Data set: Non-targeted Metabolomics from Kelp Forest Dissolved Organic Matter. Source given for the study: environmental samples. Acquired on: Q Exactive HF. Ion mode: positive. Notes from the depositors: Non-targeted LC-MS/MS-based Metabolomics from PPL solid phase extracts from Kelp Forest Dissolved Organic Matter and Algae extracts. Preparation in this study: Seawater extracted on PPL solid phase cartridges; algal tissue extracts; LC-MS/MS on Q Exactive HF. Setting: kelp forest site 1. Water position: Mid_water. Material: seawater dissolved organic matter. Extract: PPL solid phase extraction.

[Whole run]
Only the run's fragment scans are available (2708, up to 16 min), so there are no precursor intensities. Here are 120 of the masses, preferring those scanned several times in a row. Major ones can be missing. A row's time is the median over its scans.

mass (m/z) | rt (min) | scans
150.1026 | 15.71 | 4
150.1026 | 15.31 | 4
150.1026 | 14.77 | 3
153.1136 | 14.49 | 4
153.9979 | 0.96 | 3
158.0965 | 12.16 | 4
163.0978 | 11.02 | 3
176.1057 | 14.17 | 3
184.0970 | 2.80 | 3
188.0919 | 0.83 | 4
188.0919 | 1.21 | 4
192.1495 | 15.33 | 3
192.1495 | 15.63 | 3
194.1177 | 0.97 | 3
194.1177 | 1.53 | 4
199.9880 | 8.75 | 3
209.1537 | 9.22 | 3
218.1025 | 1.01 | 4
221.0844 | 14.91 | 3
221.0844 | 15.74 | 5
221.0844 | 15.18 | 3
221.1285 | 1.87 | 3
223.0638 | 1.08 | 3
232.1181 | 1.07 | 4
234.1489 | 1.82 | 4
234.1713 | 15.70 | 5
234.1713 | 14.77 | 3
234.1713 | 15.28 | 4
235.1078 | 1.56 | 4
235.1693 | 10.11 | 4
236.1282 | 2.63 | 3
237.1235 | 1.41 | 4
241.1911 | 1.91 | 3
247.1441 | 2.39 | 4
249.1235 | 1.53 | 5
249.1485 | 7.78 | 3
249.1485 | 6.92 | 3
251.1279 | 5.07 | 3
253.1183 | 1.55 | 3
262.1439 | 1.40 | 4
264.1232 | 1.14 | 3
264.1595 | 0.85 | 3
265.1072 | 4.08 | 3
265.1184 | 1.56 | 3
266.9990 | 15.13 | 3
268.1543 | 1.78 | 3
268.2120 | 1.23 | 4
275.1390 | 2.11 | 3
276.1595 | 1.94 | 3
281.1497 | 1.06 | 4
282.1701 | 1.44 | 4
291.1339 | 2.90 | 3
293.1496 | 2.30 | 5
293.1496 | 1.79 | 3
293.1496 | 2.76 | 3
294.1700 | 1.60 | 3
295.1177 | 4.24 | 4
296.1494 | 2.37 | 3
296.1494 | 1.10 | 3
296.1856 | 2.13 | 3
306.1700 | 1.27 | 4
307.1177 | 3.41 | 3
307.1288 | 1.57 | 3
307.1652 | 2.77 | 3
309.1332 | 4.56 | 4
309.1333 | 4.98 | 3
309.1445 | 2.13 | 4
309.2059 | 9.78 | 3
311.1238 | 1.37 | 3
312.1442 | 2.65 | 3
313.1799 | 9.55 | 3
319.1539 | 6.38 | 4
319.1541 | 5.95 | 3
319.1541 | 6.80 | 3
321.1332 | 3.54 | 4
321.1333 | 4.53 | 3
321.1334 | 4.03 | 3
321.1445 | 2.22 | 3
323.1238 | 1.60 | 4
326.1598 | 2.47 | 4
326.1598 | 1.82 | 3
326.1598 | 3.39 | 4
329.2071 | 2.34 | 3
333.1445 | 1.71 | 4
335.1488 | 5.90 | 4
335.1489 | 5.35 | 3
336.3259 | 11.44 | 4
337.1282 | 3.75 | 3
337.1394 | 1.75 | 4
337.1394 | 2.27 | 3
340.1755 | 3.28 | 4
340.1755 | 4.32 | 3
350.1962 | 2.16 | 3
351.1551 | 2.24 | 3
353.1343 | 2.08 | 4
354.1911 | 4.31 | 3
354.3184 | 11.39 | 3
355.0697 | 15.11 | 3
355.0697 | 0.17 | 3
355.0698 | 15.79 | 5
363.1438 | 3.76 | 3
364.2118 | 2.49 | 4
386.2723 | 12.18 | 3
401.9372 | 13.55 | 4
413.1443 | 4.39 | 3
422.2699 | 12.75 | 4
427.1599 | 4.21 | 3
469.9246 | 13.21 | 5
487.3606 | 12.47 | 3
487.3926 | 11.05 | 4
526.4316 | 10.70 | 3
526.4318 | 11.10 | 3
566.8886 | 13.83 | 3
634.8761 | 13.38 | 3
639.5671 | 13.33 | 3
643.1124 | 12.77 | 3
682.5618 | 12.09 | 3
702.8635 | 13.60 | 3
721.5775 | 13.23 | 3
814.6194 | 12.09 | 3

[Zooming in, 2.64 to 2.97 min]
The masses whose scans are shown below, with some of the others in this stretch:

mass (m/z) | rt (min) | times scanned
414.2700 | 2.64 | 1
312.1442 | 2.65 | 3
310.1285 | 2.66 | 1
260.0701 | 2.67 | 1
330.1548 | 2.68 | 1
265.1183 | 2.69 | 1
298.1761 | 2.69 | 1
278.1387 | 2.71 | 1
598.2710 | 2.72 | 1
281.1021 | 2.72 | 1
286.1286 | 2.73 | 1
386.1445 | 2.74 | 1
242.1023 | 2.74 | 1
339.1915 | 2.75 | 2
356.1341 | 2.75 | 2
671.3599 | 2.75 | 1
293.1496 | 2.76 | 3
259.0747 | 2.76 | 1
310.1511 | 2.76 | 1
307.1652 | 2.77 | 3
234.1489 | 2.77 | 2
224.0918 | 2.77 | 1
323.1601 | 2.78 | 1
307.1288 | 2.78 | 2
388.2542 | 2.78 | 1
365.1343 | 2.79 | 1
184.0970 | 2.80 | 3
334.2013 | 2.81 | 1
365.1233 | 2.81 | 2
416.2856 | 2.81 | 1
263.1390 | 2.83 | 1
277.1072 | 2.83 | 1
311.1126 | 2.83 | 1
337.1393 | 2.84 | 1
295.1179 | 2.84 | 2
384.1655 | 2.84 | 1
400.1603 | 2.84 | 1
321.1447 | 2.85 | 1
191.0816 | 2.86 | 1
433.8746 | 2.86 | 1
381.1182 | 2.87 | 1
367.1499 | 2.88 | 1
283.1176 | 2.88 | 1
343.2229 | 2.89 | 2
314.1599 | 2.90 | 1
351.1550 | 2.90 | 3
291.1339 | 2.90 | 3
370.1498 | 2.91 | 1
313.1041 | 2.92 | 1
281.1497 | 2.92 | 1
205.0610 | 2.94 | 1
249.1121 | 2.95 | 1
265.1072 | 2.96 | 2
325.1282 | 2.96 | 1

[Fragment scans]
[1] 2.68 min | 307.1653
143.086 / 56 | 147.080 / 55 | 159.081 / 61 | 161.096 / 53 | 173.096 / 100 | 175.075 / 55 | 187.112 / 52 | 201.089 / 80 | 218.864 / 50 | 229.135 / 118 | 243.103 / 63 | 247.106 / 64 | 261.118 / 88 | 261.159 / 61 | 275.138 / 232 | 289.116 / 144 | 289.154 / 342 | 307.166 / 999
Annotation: C16H23N2O4+; most likely C16H22N2O4 as [M+H]+. No structure assigned. Estimated probability 0.71.
Peak formulas, by exact mass:
143.086 C11H11+
147.080 C10H11O+
159.081 C11H11O+
161.096 C11H13O+
173.096 C12H13O+
175.075 C11H11O2+
187.112 C13H15O+
229.135 C14H17N2O+ (C2H6O3 lost)
243.103 C15H15O3+
289.154 C16H21N2O3+ (H2O lost)
307.166 C16H23N2O4+ precursor
Chance of each structure for C16H22N2O4 [M+H]+:
CC1CC2OC(=O)C3(CCN=N3)C2CC2(C)C(O)C(=O)CC12: 15%
Diatretol, COC1(CC(C)C)NC(=O)C(O)(Cc2ccccc2)NC1=O: 6%
CC12OC3(O)N4CCCN1C(=O)C1(C)C(C)(C4=O)C3(C)C21C: 5%
not listed: 74%

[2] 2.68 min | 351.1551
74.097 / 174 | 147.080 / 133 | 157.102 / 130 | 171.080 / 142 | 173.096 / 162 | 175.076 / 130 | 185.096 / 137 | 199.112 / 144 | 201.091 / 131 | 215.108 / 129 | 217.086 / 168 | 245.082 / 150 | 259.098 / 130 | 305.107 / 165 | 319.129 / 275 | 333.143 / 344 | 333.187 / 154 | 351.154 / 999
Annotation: Tentative composition C17H23N2O6+. Estimated probability 0.57.
Peak formulas, by exact mass:
74.097 C4H12N+
147.080 C10H11O+
157.102 C12H13+
171.080 C12H11O+
173.096 C12H13O+
175.076 C11H11O2+
185.096 C13H13O+
199.112 C14H15O+
201.091 C13H13O2+
215.108 C14H15O2+
217.086 C13H13O3+
245.082 C14H13O4+
319.129 C16H19N2O5+ (CH4O lost)
351.154 C17H23N2O6+ precursor

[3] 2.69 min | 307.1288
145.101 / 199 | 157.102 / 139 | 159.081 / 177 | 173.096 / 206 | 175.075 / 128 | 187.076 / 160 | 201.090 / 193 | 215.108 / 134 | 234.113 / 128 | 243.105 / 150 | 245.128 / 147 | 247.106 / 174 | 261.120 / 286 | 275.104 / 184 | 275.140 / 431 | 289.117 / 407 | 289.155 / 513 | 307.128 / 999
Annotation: C15H19N2O5+; most likely C15H18N2O5 as [M+H]+. No structure assigned. A better scan would help confirm this. Estimated probability 0.77.
Peak formulas, by exact mass:
145.101 C11H13+
157.102 C12H13+
159.081 C11H11O+
173.096 C12H13O+
175.075 C11H11O2+
187.076 C12H11O2+
215.108 C14H15O2+ (CH4N2O3 lost)
234.113 C13H16NO3+ (C2H3NO2 lost)
245.128 C14H17N2O2+ (CH2O3 lost)
275.104 C14H15N2O4+ (CH4O lost)
307.128 C15H19N2O5+ precursor
Chance of each structure for C15H18N2O5 [M+H]+:
CC(CC(=O)O)NC(Cc1c[nH]c2ccc(O)cc12)C(=O)O (in silico): 5%
O=C(O)CCC(NCCc1c[nH]c2ccc(O)cc12)C(=O)O (in silico): 4%
CCC(NC(Cc1c[nH]c2ccc(O)cc12)C(=O)O)C(=O)O: 4%
CC(O)C(NC(Cc1c[nH]c2ccccc12)C(=O)O)C(=O)O: 3%
not listed: 84%

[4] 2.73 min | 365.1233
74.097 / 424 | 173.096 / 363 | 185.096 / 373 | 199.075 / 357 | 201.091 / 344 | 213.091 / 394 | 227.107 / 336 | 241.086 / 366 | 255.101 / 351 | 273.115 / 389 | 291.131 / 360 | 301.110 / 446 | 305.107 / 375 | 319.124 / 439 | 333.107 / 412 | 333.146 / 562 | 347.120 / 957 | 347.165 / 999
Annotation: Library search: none. Formula: undetermined. By mass alone: 74.097 C4H12N+.

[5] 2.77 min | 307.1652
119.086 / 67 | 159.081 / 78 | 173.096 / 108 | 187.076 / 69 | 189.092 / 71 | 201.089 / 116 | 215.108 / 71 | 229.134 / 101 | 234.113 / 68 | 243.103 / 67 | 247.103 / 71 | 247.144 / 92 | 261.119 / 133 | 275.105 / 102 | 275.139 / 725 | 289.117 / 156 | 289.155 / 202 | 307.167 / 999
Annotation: Tentative composition C16H23N2O4+. Estimated probability 0.75.
Peak formulas, by exact mass:
119.086 C9H11+
159.081 C11H11O+
173.096 C12H13O+
187.076 C12H11O2+
189.092 C12H13O2+
215.108 C14H15O2+ (C2H8N2O2 lost)
229.134 C14H17N2O+ (C2H6O3 lost)
234.113 C13H16NO3+ (C3H7NO lost)
247.144 C14H19N2O2+ (C2H4O2 lost)
275.139 C15H19N2O3+ (CH4O lost)
289.155 C16H21N2O3+ (H2O lost)
307.167 C16H23N2O4+ precursor

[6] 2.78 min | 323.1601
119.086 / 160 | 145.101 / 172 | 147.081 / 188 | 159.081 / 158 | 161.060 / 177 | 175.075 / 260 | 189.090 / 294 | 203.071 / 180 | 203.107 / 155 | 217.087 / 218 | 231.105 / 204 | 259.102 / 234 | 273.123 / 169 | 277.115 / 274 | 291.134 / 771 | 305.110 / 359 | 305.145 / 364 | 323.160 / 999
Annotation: Tentative composition C16H23N2O5+. Estimated probability 0.65.
Peak formulas, by exact mass:
119.086 C9H11+
145.101 C11H13+
147.081 C10H11O+
159.081 C11H11O+
161.060 C10H9O2+
175.075 C11H11O2+
203.071 C12H11O3+
203.107 C13H15O2+
273.123 C15H17N2O3+
291.134 C15H19N2O4+ (CH4O lost)
323.160 C16H23N2O5+ precursor

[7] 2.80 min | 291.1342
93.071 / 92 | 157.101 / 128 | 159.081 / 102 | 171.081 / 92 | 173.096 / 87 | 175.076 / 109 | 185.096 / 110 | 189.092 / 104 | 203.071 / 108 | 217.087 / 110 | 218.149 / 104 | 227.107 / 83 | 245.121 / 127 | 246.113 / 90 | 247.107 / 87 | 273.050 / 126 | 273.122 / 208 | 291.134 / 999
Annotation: Tentative composition C15H19N2O4+. Estimated probability 0.57.
Peak formulas, by exact mass:
93.071 C7H9+
157.101 C12H13+
159.081 C11H11O+
171.081 C12H11O+
173.096 C12H13O+
175.076 C11H11O2+
185.096 C13H13O+
189.092 C12H13O2+
203.071 C12H11O3+ (C3H8N2O lost)
217.087 C13H13O3+ (C2H6N2O lost)
246.113 C14H16NO3+ (CH3NO lost)
291.134 C15H19N2O4+ precursor

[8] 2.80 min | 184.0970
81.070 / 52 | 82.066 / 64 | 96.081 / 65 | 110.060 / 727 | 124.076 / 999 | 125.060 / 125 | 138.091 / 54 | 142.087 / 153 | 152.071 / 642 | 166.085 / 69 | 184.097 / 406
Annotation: The ion is C9H14NO3+. Estimated probability 1.00.
Peak formulas, by exact mass:
81.070 C6H9+
82.066 C5H8N+
96.081 C6H10N+ (C3H4O3 lost)
110.060 C6H8NO+ (C3H6O2 lost)
124.076 C7H10NO+ (C2H4O2 lost)
125.060 C7H9O2+ (C2H5NO lost)
138.091 C8H12NO+ (CH2O2 lost)
142.087 C7H12NO2+ (C2H2O lost)
152.071 C8H10NO2+ (CH4O lost)
184.097 C9H14NO3+ precursor

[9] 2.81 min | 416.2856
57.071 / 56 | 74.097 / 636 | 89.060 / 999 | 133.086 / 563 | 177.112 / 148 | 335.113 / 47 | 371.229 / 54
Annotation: Tentative composition C18H42NO9+. Estimated probability 0.57.
Peak formulas, by exact mass:
57.071 C4H9+
89.060 C4H9O2+
133.086 C6H13O3+
177.112 C8H17O4+
371.229 C16H35O9+ (C2H7N lost)

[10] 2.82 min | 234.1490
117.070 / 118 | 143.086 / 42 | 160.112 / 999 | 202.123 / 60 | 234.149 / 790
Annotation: The ion is C14H20NO2+. Estimated probability 1.00.
Peak formulas, by exact mass:
117.070 C9H9+
143.086 C11H11+ (C3H9NO2 lost)
160.112 C11H14N+ (C3H6O2 lost)
202.123 C13H16NO+ (CH4O lost)
234.149 C14H20NO2+ precursor

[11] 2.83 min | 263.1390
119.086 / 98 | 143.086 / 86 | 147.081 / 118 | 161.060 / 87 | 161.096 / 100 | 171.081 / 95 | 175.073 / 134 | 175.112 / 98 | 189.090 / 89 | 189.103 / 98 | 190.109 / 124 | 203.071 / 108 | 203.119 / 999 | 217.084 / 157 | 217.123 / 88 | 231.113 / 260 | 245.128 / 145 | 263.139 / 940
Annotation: C14H19N2O3+; most likely C14H18N2O3 as [M+H]+. No structure assigned. Estimated probability 0.81.
Peak formulas, by exact mass:
119.086 C9H11+
143.086 C11H11+
147.081 C10H11O+
161.060 C10H9O2+
161.096 C11H13O+
171.081 C12H11O+ (C2H8N2O2 lost)
175.112 C12H15O+ (C2H4N2O2 lost)
189.103 C11H13N2O+ (C3H6O2 lost)
203.071 C12H11O3+ (C2H8N2 lost)
203.119 C12H15N2O+ (C2H4O2 lost)
231.113 C13H15N2O2+ (CH4O lost)
263.139 C14H19N2O3+ precursor

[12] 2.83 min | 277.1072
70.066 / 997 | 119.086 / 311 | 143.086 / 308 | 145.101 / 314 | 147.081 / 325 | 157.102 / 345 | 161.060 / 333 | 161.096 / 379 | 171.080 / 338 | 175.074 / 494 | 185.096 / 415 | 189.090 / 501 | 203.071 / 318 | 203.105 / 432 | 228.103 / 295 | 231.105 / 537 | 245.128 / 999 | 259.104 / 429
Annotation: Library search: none. Formula: undetermined. By mass alone: 157.102 C12H13+, 145.101 C11H13+, 143.086 C11H11+, 119.086 C9H11+, 70.066 C4H8N+. Possible markers: 70.066 (proline immonium).

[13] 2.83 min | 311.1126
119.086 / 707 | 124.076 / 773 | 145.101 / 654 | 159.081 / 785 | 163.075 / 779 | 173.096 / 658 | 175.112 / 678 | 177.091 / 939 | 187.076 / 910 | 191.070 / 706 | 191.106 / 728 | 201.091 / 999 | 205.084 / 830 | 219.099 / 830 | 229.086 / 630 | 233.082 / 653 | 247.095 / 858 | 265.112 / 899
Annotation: C15H19O7+; most likely C15H18O7 as [M+H]+. No structure assigned. Estimated probability 0.92.
Peak formulas, by exact mass:
119.086 C9H11+
145.101 C11H13+
159.081 C11H11O+
163.075 C10H11O2+
173.096 C12H13O+
175.112 C12H15O+
177.091 C11H13O2+
187.076 C12H11O2+
191.070 C11H11O3+
191.106 C12H15O2+
201.091 C13H13O2+
229.086 C14H13O3+
233.082 C13H13O4+ (C2H6O3 lost)

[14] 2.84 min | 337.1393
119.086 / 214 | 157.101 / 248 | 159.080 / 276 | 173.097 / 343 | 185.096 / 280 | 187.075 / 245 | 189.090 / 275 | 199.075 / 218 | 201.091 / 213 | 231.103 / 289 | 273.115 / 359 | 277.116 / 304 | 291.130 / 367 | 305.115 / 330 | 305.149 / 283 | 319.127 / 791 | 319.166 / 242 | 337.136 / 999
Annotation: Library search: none. Formula: undetermined. Precursor loses CH4O to 305.115. By mass alone: 157.101 C12H13+, 119.086 C9H11+.

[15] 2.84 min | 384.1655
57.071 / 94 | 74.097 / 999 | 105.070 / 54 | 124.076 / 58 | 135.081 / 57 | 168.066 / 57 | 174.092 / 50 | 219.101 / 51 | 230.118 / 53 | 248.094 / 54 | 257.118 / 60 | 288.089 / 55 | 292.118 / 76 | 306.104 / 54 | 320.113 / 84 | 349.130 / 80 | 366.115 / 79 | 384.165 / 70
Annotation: Tentative composition C18H26NO8+. Estimated probability 0.56.
Peak formulas, by exact mass:
57.071 C4H9+
74.097 C4H12N+
105.070 C8H9+
124.076 C7H10NO+
135.081 C9H11O+
168.066 C8H10NO3+
174.092 C11H12NO+
230.118 C14H16NO2+
257.118 C16H17O3+
292.118 C15H18NO5+ (C3H8O3 lost)
320.113 C16H18NO6+
349.130 C18H21O7+ (H2O + NH3 lost)
384.165 C18H26NO8+ precursor

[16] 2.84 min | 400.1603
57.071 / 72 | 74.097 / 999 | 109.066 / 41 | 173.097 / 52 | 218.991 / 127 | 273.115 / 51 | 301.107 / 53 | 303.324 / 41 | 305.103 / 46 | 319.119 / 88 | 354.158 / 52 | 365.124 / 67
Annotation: Tentative composition C18H26NO9+. Estimated probability 0.73.
Peak formulas, by exact mass:
57.071 C4H9+
74.097 C4H12N+
109.066 C7H9O+
173.097 C12H13O+
301.107 C17H17O5+
305.103 C16H17O6+
319.119 C17H19O6+
365.124 C18H21O8+ (H2O + NH3 lost)

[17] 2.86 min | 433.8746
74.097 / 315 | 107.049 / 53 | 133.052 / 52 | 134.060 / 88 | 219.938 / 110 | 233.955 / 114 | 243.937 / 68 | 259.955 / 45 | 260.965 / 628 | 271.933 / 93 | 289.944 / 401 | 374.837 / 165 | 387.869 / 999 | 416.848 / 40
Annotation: Reads as inorganic or metal-containing ion. Estimated probability 0.80.

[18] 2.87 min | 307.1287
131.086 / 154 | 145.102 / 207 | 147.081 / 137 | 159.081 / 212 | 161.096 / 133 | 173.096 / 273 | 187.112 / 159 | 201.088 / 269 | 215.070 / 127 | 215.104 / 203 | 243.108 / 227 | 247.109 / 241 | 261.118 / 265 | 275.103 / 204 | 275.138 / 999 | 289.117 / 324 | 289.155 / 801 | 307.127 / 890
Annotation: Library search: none. Formula: undetermined. Precursor loses CH4O to 275.103. By mass alone: 161.096 C11H13O+, 145.102 C11H13+, 131.086 C10H11+.

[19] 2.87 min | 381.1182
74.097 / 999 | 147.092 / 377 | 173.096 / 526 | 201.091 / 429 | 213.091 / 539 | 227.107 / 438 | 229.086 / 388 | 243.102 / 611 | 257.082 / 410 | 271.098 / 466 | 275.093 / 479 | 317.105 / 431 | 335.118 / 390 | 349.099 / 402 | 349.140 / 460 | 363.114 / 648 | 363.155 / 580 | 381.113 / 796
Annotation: Tentative composition C18H21O9+. Estimated probability 0.57.
Peak formulas, by exact mass:
173.096 C12H13O+
201.091 C13H13O2+
213.091 C14H13O2+
227.107 C15H15O2+
229.086 C14H13O3+
243.102 C15H15O3+
257.082 C15H13O4+
271.098 C16H15O4+
275.093 C15H15O5+
Chance of each structure for C18H20O9 [M+H]+:
CC12C(=O)OC3C1C(C)(C1=CC(=O)OC(C(O)CO)C14OC34)C1OC1C2O: 19%
not listed: 81%

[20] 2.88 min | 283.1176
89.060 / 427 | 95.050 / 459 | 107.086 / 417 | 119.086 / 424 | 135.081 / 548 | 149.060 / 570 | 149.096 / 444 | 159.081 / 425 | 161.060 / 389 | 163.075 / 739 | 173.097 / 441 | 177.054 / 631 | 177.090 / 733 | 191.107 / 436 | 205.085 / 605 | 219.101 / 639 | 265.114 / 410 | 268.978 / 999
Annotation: C14H19O6+; most likely C14H18O6 as [M+H]+. No structure assigned. Estimated probability 0.94.
Peak formulas, by exact mass:
89.060 C4H9O2+
95.050 C6H7O+
107.086 C8H11+
119.086 C9H11+
135.081 C9H11O+
149.060 C9H9O2+
149.096 C10H13O+
159.081 C11H11O+
161.060 C10H9O2+
163.075 C10H11O2+
173.097 C12H13O+
191.107 C12H15O2+ (C2H4O4 lost)

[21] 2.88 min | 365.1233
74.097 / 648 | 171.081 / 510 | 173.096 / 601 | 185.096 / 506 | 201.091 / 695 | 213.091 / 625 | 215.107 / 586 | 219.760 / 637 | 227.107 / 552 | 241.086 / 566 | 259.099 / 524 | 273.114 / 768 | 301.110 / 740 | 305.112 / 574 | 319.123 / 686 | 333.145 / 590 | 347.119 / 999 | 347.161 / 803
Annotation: Tentative composition C18H21O8+. A better scan would help confirm this. Estimated probability 0.76.
Peak formulas, by exact mass:
171.081 C12H11O+
173.096 C12H13O+
185.096 C13H13O+
201.091 C13H13O2+
213.091 C14H13O2+
215.107 C14H15O2+
227.107 C15H15O2+
241.086 C15H13O3+

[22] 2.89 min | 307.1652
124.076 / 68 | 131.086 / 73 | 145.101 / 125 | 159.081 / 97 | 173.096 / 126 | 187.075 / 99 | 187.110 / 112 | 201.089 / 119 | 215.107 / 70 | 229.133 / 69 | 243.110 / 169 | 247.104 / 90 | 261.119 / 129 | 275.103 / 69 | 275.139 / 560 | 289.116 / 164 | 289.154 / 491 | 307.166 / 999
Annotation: The ion is C16H23N2O4+. Estimated probability 0.99.
Peak formulas, by exact mass:
124.076 C7H10NO+
131.086 C10H11+
145.101 C11H13+
159.081 C11H11O+
173.096 C12H13O+
187.075 C12H11O2+
215.107 C14H15O2+ (C2H8N2O2 lost)
275.139 C15H19N2O3+ (CH4O lost)
307.166 C16H23N2O4+ precursor

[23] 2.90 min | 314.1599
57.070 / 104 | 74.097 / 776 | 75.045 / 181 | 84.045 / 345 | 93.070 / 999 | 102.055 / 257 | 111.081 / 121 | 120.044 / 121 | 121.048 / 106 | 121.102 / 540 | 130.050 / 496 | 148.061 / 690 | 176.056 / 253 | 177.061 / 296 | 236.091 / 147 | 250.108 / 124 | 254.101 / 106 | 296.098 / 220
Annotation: Likely CC(=CCNC(CCC(=O)O)C(=O)O)CCC=C(C)C(=O)O (C15H23NO6, [M+H]+). Estimated probability 0.75. Class: Carboxylic acids and derivatives.
Peak formulas, by exact mass:
57.070 C4H9+
74.097 C4H12N+
75.045 C3H7O2+
84.045 C4H6NO+
93.070 C7H9+
102.055 C4H8NO2+
111.081 C7H11O+
120.044 C7H6NO+
121.102 C9H13+
130.050 C5H8NO3+
148.061 C5H10NO4+
176.056 C6H10NO5+
236.091 C12H14NO4+
250.108 C13H16NO4+
Chance of each structure for C15H23NO6 [M+H]+:
CC(=CCNC(CCC(=O)O)C(=O)O)CCC=C(C)C(=O)O: 75%
not listed: 25%

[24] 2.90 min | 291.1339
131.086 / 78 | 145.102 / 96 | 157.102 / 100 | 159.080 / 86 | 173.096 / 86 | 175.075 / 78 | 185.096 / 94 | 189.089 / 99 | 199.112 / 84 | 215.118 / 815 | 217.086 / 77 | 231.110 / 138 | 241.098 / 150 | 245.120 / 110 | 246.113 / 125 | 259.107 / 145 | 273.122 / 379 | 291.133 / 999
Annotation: The ion is C15H19N2O4+. Estimated probability 0.99.
Peak formulas, by exact mass:
131.086 C10H11+
145.102 C11H13+
157.102 C12H13+
159.080 C11H11O+
173.096 C12H13O+
175.075 C11H11O2+
185.096 C13H13O+
199.112 C14H15O+ (CH4N2O3 lost)
215.118 C13H15N2O+ (C2H4O3 lost)
217.086 C13H13O3+ (C2H6N2O lost)
241.098 C14H13N2O2+
246.113 C14H16NO3+ (CH3NO lost)
291.133 C15H19N2O4+ precursor

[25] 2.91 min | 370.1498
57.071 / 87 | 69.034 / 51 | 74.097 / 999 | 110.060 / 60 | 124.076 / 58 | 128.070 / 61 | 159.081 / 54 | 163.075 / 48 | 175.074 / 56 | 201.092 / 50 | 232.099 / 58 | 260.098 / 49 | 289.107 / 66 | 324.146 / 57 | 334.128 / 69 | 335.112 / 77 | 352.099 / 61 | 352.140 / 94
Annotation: The ion is C17H24NO8+. Estimated probability 0.97.
Peak formulas, by exact mass:
57.071 C4H9+
69.034 C4H5O+
74.097 C4H12N+
110.060 C6H8NO+
124.076 C7H10NO+
128.070 C6H10NO2+
159.081 C11H11O+
163.075 C10H11O2+
201.092 C13H13O2+
289.107 C16H17O5+
334.128 C17H20NO6+ (2 H2O lost)
335.112 C17H19O7+ (H2O + NH3 lost)
352.140 C17H22NO7+ (H2O lost)

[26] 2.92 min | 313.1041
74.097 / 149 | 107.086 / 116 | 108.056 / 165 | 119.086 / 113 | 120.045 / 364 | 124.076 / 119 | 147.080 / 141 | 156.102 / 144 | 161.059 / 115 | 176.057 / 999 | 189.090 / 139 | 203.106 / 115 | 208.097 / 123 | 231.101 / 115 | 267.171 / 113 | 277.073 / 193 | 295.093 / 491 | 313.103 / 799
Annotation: Pteroic acid, Nc1nc(O)c2nc(CNc3ccc(C(=O)O)cc3)cnc2n1; C14H12N6O3, [M+H]+. No standard was run. Estimated probability 0.96.
Peak formulas, by exact mass:
108.056 C5H6N3+
120.045 C7H6NO+
147.080 C10H11O+
161.059 C10H9O2+
176.057 C7H6N5O+
189.090 C10H11N3O+•
203.106 C11H13N3O+•
231.101 C12H13N3O2+•
313.103 C14H13N6O3+ precursor
Chance of each structure for C14H12N6O3 [M+H]+:
Pteroic acid, Nc1nc(O)c2nc(CNc3ccc(C(=O)O)cc3)cnc2n1: 96%
not listed: 4%

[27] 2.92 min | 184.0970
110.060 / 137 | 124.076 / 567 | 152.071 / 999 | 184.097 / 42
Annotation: The ion is C9H14NO3+. Estimated probability 1.00.
Peak formulas, by exact mass:
110.060 C6H8NO+ (C3H6O2 lost)
124.076 C7H10NO+ (C2H4O2 lost)
152.071 C8H10NO2+ (CH4O lost)
184.097 C9H14NO3+ precursor

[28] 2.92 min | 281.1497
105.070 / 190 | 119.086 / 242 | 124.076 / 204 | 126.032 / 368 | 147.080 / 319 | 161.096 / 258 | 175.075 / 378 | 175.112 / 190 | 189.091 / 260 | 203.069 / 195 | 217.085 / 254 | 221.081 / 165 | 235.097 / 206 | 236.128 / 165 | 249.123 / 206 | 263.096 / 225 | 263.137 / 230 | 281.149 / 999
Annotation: Tentative composition C14H21N2O4+. A better scan would help confirm this. Estimated probability 0.77.
Peak formulas, by exact mass:
105.070 C8H9+
119.086 C9H11+
124.076 C7H10NO+
126.032 C6H6O3+•
147.080 C10H11O+
161.096 C11H13O+
175.075 C11H11O2+
175.112 C12H15O+
189.091 C12H13O2+ (C2H8N2O2 lost)
221.081 C12H13O4+ (C2H8N2 lost)
235.097 C13H15O4+ (CH6N2 lost)
236.128 C13H18NO3+ (CH3NO lost)
249.123 C13H17N2O3+ (CH4O lost)
281.149 C14H21N2O4+ precursor

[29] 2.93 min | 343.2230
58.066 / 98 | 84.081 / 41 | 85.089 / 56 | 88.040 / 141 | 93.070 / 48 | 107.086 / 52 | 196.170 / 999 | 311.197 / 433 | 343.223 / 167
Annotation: Tentative composition C17H31N2O5+. Another ion of the same compound would help confirm this. Estimated probability 0.66.
Peak formulas, by exact mass:
58.066 C3H8N+
84.081 C5H10N+
88.040 C3H6NO2+
93.070 C7H9+
107.086 C8H11+
196.170 C12H22NO+
311.197 C16H27N2O4+ (CH4O lost)
343.223 C17H31N2O5+ precursor

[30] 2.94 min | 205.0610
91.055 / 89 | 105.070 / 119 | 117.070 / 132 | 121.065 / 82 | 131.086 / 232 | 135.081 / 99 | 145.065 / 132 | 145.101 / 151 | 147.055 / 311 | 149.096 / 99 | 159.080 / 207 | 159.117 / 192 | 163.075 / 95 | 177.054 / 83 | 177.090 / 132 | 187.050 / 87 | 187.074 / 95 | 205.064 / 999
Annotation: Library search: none. Formula: undetermined. Precursor loses H2O to 187.050. By mass alone: 121.065 C8H9O+, 117.070 C9H9+, 105.070 C8H9+, 91.055 C7H7+. Possible markers: 91.055 (benzyl or tropylium).

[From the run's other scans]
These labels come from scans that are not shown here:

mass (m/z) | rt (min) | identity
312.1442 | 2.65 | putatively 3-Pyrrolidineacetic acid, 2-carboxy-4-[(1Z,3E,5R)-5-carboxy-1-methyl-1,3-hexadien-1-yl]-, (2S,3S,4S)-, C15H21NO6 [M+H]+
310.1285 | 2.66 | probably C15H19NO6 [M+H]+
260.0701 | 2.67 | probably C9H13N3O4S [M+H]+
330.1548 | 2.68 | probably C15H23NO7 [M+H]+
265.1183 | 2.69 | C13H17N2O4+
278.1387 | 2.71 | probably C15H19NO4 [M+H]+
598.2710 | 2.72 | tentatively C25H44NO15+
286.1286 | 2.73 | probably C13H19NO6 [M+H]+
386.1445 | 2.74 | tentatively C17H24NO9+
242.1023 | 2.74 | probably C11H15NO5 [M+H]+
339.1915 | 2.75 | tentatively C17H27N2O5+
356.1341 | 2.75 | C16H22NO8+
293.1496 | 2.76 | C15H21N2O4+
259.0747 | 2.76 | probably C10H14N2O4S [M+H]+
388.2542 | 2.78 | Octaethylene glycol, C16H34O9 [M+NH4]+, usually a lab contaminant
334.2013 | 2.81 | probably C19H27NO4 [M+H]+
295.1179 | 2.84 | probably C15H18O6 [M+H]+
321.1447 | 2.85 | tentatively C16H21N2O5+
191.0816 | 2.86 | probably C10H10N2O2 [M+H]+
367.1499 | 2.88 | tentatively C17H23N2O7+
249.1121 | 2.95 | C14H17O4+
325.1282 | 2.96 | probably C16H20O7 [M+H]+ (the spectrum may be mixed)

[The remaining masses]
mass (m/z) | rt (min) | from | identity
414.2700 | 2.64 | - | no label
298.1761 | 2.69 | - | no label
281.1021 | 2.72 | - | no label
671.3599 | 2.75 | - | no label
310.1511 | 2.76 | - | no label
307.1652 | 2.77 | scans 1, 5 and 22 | probably C16H22N2O4 [M+H]+
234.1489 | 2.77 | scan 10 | C14H20NO2+
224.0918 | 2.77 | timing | probably [M+H-H2O]+ of the molecule that gives 242.1023 (C11H15NO5)
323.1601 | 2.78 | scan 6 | tentatively C16H23N2O5+
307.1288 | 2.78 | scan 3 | probably C15H18N2O5 [M+H]+
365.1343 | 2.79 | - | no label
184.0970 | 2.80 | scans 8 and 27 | C9H14NO3+
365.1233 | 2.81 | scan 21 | tentatively C18H21O8+
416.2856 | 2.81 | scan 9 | tentatively C18H42NO9+, in a PEG-type series, so probably a contaminant
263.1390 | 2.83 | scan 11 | probably C14H18N2O3 [M+H]+
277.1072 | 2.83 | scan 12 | no label
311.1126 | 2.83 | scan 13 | probably C15H18O7 [M+H]+
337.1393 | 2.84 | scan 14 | no label
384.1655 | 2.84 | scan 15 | tentatively C18H26NO8+
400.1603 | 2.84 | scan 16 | tentatively C18H26NO9+
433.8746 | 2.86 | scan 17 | probably an inorganic or metal-containing ion
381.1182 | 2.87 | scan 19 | tentatively C18H21O9+
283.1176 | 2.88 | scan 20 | probably C14H18O6 [M+H]+
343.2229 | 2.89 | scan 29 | tentatively C17H31N2O5+
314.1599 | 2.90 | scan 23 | likely CC(=CCNC(CCC(=O)O)C(=O)O)CCC=C(C)C(=O)O, C15H23NO6 [M+H]+
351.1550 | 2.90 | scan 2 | tentatively C17H23N2O6+
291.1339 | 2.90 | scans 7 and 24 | tentatively C15H19N2O4+
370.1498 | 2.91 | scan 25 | C17H24NO8+
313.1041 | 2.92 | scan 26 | Pteroic acid, C14H12N6O3 [M+H]+
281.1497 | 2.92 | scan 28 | tentatively C14H21N2O4+
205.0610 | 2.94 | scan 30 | no label
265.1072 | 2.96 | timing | probably [M+H-H2O]+ of the molecule that gives 283.1176 (C14H18O6)

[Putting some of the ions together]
- At 2.74 min, 2 masses probably come from one molecule, C11H15NO5: 242.1023 [M+H]+ and 224.0918 [M+H-H2O]+.
- At 2.88 min, 2 masses probably come from one molecule, C14H18O6: 283.1176 [M+H]+ and 265.1072 [M+H-H2O]+.